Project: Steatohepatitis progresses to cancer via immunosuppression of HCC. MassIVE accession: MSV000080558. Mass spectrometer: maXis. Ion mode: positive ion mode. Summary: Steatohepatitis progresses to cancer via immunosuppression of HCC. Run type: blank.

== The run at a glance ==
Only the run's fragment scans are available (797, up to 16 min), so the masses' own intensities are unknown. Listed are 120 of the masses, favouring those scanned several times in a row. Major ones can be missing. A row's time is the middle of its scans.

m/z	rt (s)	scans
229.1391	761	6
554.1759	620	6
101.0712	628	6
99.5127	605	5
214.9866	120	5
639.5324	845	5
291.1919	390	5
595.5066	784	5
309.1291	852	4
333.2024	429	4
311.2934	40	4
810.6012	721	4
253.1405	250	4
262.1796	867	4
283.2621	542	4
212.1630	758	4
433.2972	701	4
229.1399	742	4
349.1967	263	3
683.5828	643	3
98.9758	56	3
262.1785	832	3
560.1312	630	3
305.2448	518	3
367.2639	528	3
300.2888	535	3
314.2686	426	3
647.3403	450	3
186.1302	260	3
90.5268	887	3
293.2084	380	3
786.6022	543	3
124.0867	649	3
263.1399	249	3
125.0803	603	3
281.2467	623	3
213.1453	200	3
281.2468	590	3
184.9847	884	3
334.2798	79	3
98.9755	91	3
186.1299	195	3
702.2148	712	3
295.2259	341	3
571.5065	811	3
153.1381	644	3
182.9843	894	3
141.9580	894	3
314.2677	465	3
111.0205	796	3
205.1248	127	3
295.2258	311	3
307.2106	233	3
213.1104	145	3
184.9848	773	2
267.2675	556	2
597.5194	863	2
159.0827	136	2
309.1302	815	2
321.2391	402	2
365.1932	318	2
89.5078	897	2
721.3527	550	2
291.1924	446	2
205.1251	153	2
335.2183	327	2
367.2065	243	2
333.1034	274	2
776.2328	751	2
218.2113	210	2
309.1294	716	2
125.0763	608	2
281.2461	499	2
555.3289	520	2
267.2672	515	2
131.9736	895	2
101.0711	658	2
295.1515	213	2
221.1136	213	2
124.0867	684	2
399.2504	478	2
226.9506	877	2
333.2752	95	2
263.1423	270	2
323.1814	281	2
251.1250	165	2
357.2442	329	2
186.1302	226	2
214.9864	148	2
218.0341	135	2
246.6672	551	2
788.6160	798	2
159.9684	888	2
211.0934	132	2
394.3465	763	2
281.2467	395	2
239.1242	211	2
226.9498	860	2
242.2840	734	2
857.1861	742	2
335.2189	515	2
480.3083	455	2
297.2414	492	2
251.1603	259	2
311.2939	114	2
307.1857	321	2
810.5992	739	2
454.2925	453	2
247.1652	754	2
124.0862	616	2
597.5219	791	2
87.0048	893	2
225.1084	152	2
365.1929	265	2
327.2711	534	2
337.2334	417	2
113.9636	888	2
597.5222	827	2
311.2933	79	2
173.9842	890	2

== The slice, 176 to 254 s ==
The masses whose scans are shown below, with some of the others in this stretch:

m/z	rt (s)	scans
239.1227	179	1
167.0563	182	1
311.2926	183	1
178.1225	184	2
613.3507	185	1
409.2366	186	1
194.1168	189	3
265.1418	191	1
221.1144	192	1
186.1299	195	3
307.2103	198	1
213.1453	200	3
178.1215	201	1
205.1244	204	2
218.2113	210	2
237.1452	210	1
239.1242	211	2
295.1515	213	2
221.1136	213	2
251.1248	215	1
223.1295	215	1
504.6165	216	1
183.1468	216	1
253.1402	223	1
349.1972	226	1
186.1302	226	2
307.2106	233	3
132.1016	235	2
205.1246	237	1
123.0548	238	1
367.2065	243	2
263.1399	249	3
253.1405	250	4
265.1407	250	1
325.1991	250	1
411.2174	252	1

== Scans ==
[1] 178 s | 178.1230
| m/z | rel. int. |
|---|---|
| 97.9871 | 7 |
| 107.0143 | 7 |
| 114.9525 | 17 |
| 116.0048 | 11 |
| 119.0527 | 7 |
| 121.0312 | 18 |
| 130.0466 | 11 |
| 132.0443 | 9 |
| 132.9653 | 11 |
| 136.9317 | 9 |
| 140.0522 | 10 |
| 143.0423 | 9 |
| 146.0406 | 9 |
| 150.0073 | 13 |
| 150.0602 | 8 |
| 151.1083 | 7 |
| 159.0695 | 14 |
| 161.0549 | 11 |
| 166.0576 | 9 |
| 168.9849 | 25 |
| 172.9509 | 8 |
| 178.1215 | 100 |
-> Ion formula probably C11H16NO+. This spectrum alone may not be enough to confirm it.

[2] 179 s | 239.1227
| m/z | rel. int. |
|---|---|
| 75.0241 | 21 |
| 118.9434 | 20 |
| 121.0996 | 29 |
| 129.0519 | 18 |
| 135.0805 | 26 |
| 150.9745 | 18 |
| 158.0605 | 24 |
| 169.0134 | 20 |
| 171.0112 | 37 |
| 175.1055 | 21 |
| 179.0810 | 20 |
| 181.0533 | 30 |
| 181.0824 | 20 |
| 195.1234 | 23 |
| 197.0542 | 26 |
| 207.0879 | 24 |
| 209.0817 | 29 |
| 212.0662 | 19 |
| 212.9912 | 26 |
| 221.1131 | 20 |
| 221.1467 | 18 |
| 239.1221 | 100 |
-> Mass differences fit H2O to 221.1131, CH2O2 + H2O to 175.1055. Formula: undetermined. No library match.

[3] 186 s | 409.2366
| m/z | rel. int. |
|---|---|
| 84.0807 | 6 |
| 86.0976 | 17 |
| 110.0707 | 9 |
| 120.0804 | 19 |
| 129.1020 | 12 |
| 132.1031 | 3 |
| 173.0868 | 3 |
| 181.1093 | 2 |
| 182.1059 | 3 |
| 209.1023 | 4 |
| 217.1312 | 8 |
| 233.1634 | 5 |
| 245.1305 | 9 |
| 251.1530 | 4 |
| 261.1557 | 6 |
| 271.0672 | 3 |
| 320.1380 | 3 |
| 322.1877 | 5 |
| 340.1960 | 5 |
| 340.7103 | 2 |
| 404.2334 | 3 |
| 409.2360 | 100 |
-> Small ions: 132.1031 C6H14NO2+, 86.0976 C5H12N+, 84.0807 C5H10N+. Possible markers: 86.0976 (leucine or isoleucine immonium), 84.0807 (lysine or pipecolate immonium). Formula: undetermined. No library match.

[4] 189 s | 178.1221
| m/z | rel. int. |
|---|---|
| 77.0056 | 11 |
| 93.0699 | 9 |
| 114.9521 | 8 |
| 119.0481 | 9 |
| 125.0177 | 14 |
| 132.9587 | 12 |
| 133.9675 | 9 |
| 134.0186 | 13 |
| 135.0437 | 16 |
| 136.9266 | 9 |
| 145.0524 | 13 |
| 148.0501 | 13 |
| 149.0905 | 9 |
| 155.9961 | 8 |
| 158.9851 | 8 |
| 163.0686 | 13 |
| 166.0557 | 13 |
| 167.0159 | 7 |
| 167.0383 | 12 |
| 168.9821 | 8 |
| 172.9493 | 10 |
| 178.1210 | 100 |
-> Ion formula probably C11H16NO+. A better scan would help confirm this. Much of the strong signal is not assigned to this ion.

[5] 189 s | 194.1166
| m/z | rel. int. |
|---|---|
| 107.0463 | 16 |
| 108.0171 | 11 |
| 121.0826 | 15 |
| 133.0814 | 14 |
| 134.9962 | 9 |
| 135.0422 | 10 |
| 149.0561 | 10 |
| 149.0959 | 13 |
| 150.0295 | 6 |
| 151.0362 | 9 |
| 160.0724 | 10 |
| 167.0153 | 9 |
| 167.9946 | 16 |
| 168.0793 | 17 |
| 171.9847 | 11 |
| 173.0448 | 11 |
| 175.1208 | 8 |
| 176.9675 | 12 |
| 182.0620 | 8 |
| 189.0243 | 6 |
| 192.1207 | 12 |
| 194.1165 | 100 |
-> Ion formula probably C11H16NO2+. A better scan would help confirm this.

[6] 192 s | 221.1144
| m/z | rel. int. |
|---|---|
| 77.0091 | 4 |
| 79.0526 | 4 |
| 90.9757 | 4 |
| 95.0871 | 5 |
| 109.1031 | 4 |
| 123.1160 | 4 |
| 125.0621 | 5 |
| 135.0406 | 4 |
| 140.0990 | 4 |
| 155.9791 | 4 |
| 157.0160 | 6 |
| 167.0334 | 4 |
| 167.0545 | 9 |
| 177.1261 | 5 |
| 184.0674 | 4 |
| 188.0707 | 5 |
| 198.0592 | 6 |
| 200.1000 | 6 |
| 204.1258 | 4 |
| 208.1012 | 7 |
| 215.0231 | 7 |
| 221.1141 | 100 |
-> Mass differences fit CO2 to 177.1261. Small ions: 95.0871 C7H11+. Formula: undetermined. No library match.

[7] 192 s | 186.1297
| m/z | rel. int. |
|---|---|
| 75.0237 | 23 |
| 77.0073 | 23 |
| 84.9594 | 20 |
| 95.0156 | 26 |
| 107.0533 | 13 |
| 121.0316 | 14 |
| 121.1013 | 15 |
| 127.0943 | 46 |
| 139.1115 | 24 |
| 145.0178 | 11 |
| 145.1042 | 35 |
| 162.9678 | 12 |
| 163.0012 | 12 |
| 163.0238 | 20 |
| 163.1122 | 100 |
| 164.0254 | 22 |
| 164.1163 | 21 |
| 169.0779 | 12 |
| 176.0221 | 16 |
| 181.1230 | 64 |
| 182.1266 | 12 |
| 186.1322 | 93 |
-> Formula: undetermined. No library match.

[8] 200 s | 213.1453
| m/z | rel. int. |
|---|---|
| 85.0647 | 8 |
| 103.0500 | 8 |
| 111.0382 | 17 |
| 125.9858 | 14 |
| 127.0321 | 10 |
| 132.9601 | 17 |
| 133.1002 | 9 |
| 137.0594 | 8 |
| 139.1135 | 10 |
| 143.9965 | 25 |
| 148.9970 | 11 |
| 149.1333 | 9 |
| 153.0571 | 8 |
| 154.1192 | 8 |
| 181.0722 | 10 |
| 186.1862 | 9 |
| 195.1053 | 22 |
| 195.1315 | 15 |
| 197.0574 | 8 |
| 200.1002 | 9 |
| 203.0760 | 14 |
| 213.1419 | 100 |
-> Formula: undetermined. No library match.

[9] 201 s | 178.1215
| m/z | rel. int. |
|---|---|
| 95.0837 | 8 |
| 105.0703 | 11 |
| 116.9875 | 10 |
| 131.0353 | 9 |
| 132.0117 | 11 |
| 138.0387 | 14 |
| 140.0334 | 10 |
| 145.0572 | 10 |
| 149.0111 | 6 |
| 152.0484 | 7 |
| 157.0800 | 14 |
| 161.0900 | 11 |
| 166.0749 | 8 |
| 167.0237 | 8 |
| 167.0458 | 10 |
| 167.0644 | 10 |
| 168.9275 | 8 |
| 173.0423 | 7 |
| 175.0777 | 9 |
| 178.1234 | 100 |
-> Ion formula probably C11H16NO+. A better scan would help confirm this.

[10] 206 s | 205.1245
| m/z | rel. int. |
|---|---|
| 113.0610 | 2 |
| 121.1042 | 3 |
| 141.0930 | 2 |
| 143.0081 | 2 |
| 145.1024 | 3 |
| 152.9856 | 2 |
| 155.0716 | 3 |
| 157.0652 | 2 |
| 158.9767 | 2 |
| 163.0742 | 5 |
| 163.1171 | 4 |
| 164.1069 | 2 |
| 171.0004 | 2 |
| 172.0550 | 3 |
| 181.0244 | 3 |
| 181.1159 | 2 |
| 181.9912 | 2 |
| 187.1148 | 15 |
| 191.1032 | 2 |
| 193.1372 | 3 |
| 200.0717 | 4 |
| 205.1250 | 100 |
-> Mass differences fit H2O to 187.1148, C2H4O2 to 145.1024. Small ions: 113.0610 C6H9O2+. Formula: undetermined. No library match.

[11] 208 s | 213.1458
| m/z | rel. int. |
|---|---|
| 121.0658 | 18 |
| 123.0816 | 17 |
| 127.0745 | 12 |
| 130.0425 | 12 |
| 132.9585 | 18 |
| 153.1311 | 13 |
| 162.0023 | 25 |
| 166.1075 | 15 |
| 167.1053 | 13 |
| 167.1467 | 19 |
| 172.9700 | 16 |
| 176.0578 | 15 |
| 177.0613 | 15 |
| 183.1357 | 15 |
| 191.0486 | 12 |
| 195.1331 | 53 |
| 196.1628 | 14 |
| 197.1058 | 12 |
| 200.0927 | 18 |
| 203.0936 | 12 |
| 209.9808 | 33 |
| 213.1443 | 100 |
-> Mass differences fit CH2O to 183.1357, C2H6O to 167.1053. Formula: undetermined. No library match.

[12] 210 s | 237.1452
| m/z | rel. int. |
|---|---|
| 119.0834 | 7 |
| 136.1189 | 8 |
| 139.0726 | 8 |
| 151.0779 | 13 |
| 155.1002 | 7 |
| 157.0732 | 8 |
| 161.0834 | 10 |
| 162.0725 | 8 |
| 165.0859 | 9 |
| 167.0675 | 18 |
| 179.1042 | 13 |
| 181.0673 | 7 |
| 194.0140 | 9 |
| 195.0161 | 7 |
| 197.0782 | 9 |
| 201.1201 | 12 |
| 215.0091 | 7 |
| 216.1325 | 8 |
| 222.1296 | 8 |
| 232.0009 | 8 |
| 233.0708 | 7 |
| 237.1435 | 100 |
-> Formula: undetermined. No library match.

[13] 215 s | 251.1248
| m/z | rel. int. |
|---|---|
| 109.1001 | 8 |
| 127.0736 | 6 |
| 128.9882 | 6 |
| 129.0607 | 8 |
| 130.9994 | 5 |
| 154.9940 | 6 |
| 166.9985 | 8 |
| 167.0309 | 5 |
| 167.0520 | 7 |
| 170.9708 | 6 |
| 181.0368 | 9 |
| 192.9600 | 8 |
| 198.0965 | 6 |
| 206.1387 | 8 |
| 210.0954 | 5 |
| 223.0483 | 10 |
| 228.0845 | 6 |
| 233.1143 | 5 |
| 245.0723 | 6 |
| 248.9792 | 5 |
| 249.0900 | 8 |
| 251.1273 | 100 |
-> Ion formula probably C12H20NaO4+.

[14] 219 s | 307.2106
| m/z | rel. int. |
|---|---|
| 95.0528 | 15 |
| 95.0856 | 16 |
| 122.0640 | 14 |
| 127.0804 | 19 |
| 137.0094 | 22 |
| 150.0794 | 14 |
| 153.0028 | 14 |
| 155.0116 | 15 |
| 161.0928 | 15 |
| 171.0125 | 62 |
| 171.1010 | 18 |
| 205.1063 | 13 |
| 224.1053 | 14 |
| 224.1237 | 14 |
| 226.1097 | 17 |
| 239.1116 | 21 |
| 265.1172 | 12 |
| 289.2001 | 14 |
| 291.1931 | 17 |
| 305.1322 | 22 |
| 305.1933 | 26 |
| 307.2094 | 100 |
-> Mass differences fit H2O to 289.2001. Formula: undetermined. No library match.

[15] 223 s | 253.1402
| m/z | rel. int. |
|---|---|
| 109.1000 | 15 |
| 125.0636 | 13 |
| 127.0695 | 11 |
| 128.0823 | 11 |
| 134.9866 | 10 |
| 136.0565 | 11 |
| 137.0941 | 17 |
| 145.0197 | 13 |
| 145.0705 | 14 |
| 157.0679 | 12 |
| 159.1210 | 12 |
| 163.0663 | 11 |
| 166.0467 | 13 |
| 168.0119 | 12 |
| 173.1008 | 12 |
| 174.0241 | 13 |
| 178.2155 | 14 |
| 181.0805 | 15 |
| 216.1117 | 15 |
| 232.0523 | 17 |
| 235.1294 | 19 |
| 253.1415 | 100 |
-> Ion formula probably C12H22NaO4+. This spectrum alone may not be enough to confirm it. Much of the strong signal is not assigned to this ion.

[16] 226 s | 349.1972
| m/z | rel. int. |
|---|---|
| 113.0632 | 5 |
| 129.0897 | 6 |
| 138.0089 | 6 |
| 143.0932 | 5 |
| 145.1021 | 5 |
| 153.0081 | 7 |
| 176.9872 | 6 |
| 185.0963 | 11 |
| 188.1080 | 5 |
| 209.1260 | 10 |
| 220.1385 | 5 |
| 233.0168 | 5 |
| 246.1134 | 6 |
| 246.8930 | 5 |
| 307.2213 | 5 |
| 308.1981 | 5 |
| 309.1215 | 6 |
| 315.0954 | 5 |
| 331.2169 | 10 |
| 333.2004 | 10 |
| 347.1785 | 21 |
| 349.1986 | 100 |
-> Ion formula probably C20H29O5+. A better scan would help confirm this.

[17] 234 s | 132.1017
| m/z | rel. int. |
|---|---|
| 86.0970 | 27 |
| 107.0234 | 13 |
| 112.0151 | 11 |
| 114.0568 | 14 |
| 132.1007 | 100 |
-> Likely formula C6H13NO2 ([M+H]+, ion C6H14NO2+).

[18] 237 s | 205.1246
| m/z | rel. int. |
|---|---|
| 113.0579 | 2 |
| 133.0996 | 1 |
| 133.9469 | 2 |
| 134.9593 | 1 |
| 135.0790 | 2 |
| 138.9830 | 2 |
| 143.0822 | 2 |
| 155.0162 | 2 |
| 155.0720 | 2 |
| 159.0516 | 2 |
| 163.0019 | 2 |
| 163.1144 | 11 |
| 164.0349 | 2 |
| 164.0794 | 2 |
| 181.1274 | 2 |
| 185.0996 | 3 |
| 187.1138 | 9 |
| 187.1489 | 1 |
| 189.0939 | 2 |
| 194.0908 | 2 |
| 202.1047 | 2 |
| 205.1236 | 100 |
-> Mass differences fit H2O to 187.1138, C2H2O to 163.1144. Formula: undetermined. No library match.

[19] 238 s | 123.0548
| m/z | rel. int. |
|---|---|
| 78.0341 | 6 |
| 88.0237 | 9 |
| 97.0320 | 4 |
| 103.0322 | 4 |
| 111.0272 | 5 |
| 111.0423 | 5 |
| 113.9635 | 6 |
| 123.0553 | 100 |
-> Ion formula probably C6H7N2O+. A better scan would help confirm this.

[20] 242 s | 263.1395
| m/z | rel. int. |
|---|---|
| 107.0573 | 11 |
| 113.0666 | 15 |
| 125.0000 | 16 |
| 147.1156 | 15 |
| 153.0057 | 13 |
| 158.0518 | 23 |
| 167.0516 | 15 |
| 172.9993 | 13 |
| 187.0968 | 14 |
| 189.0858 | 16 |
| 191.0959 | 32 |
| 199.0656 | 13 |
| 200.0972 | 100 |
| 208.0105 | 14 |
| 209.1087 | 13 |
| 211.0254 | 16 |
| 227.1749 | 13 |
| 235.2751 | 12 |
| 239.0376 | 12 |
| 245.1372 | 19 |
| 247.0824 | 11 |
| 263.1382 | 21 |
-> Mass differences fit 3 H2O to 209.1087. Formula: undetermined. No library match.

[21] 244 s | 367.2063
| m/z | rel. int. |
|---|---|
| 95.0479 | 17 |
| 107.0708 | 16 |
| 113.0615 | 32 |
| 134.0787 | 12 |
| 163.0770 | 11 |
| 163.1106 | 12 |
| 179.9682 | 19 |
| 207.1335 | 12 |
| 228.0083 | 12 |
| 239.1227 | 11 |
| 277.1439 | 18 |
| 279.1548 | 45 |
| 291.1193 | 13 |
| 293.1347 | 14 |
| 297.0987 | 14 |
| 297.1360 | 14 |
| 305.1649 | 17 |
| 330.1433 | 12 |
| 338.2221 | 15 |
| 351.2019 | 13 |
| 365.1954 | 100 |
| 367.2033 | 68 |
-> Formula: undetermined. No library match.

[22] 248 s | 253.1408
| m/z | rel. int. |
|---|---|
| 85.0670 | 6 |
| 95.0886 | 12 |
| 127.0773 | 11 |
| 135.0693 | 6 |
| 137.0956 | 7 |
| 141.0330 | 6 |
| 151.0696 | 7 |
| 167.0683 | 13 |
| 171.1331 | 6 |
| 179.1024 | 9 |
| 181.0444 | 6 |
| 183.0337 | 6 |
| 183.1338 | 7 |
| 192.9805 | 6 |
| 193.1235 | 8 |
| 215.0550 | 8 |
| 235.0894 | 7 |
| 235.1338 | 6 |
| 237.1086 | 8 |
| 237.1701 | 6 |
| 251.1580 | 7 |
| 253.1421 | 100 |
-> Ion formula probably C14H21O4+. A better scan would help confirm this.

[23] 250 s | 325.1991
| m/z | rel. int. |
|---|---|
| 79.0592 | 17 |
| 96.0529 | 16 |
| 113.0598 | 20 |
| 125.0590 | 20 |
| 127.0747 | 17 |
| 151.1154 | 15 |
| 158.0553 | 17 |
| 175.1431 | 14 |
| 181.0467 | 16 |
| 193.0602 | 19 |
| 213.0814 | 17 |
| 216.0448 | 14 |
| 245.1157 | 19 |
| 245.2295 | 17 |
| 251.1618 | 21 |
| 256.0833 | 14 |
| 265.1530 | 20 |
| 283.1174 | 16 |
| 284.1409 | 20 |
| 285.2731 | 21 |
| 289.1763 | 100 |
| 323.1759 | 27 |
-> Mass differences fit 2 H2O to 289.1763. Formula: undetermined. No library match.

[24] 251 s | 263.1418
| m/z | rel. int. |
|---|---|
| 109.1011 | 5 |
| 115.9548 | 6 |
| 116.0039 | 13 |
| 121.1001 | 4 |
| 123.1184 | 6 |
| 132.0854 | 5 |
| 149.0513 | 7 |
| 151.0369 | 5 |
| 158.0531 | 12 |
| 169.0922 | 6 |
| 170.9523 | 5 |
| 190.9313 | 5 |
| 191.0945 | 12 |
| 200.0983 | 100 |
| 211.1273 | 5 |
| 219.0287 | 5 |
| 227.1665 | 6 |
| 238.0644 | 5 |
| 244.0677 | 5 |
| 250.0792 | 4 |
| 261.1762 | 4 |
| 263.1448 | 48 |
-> Small ions: 123.1184 C9H15+. Ranked ion formulas (unconfirmed): C11H23N2O3S+ 0.19. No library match.

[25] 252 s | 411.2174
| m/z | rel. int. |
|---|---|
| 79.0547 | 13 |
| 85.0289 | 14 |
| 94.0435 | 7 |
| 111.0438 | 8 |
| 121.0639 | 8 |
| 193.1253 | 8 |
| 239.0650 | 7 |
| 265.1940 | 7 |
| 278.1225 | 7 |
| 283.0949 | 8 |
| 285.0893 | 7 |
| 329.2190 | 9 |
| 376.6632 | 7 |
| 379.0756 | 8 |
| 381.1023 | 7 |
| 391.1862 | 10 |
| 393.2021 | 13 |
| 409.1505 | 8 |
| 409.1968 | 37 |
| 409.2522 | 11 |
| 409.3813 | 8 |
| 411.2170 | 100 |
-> Small ions: 85.0289 C4H5O2+, 79.0547 C6H7+. Formula: undetermined. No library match.

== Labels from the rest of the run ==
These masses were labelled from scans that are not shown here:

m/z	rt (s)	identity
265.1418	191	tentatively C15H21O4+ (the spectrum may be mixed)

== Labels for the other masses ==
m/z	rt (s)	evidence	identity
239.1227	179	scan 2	no label
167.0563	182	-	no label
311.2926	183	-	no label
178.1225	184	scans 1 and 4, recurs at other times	tentatively C11H16NO+ (perhaps background, or a peak's tail)
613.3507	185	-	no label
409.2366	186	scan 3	no label
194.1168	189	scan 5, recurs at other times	tentatively C11H16NO2+ (perhaps background, or a peak's tail)
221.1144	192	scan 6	no label
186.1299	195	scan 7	no label
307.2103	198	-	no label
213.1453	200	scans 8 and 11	no label
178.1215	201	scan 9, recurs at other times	tentatively C11H16NO+ (perhaps background, or a peak's tail)
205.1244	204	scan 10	no label
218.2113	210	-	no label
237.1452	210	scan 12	no label
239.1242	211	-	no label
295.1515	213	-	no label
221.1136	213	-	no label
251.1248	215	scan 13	tentatively C12H20NaO4+
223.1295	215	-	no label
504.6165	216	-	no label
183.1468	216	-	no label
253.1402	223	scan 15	tentatively C12H22NaO4+ (the spectrum may be mixed)
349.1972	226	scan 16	tentatively C20H29O5+
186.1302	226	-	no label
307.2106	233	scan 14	no label
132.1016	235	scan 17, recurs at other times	probably C6H13NO2 [M+H]+ (perhaps background, or a peak's tail)
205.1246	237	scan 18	no label
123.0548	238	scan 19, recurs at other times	tentatively C6H7N2O+ (perhaps background, or a peak's tail)
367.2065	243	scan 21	no label
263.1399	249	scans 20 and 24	no label
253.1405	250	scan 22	tentatively C14H21O4+
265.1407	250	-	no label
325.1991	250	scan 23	no label
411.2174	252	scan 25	no label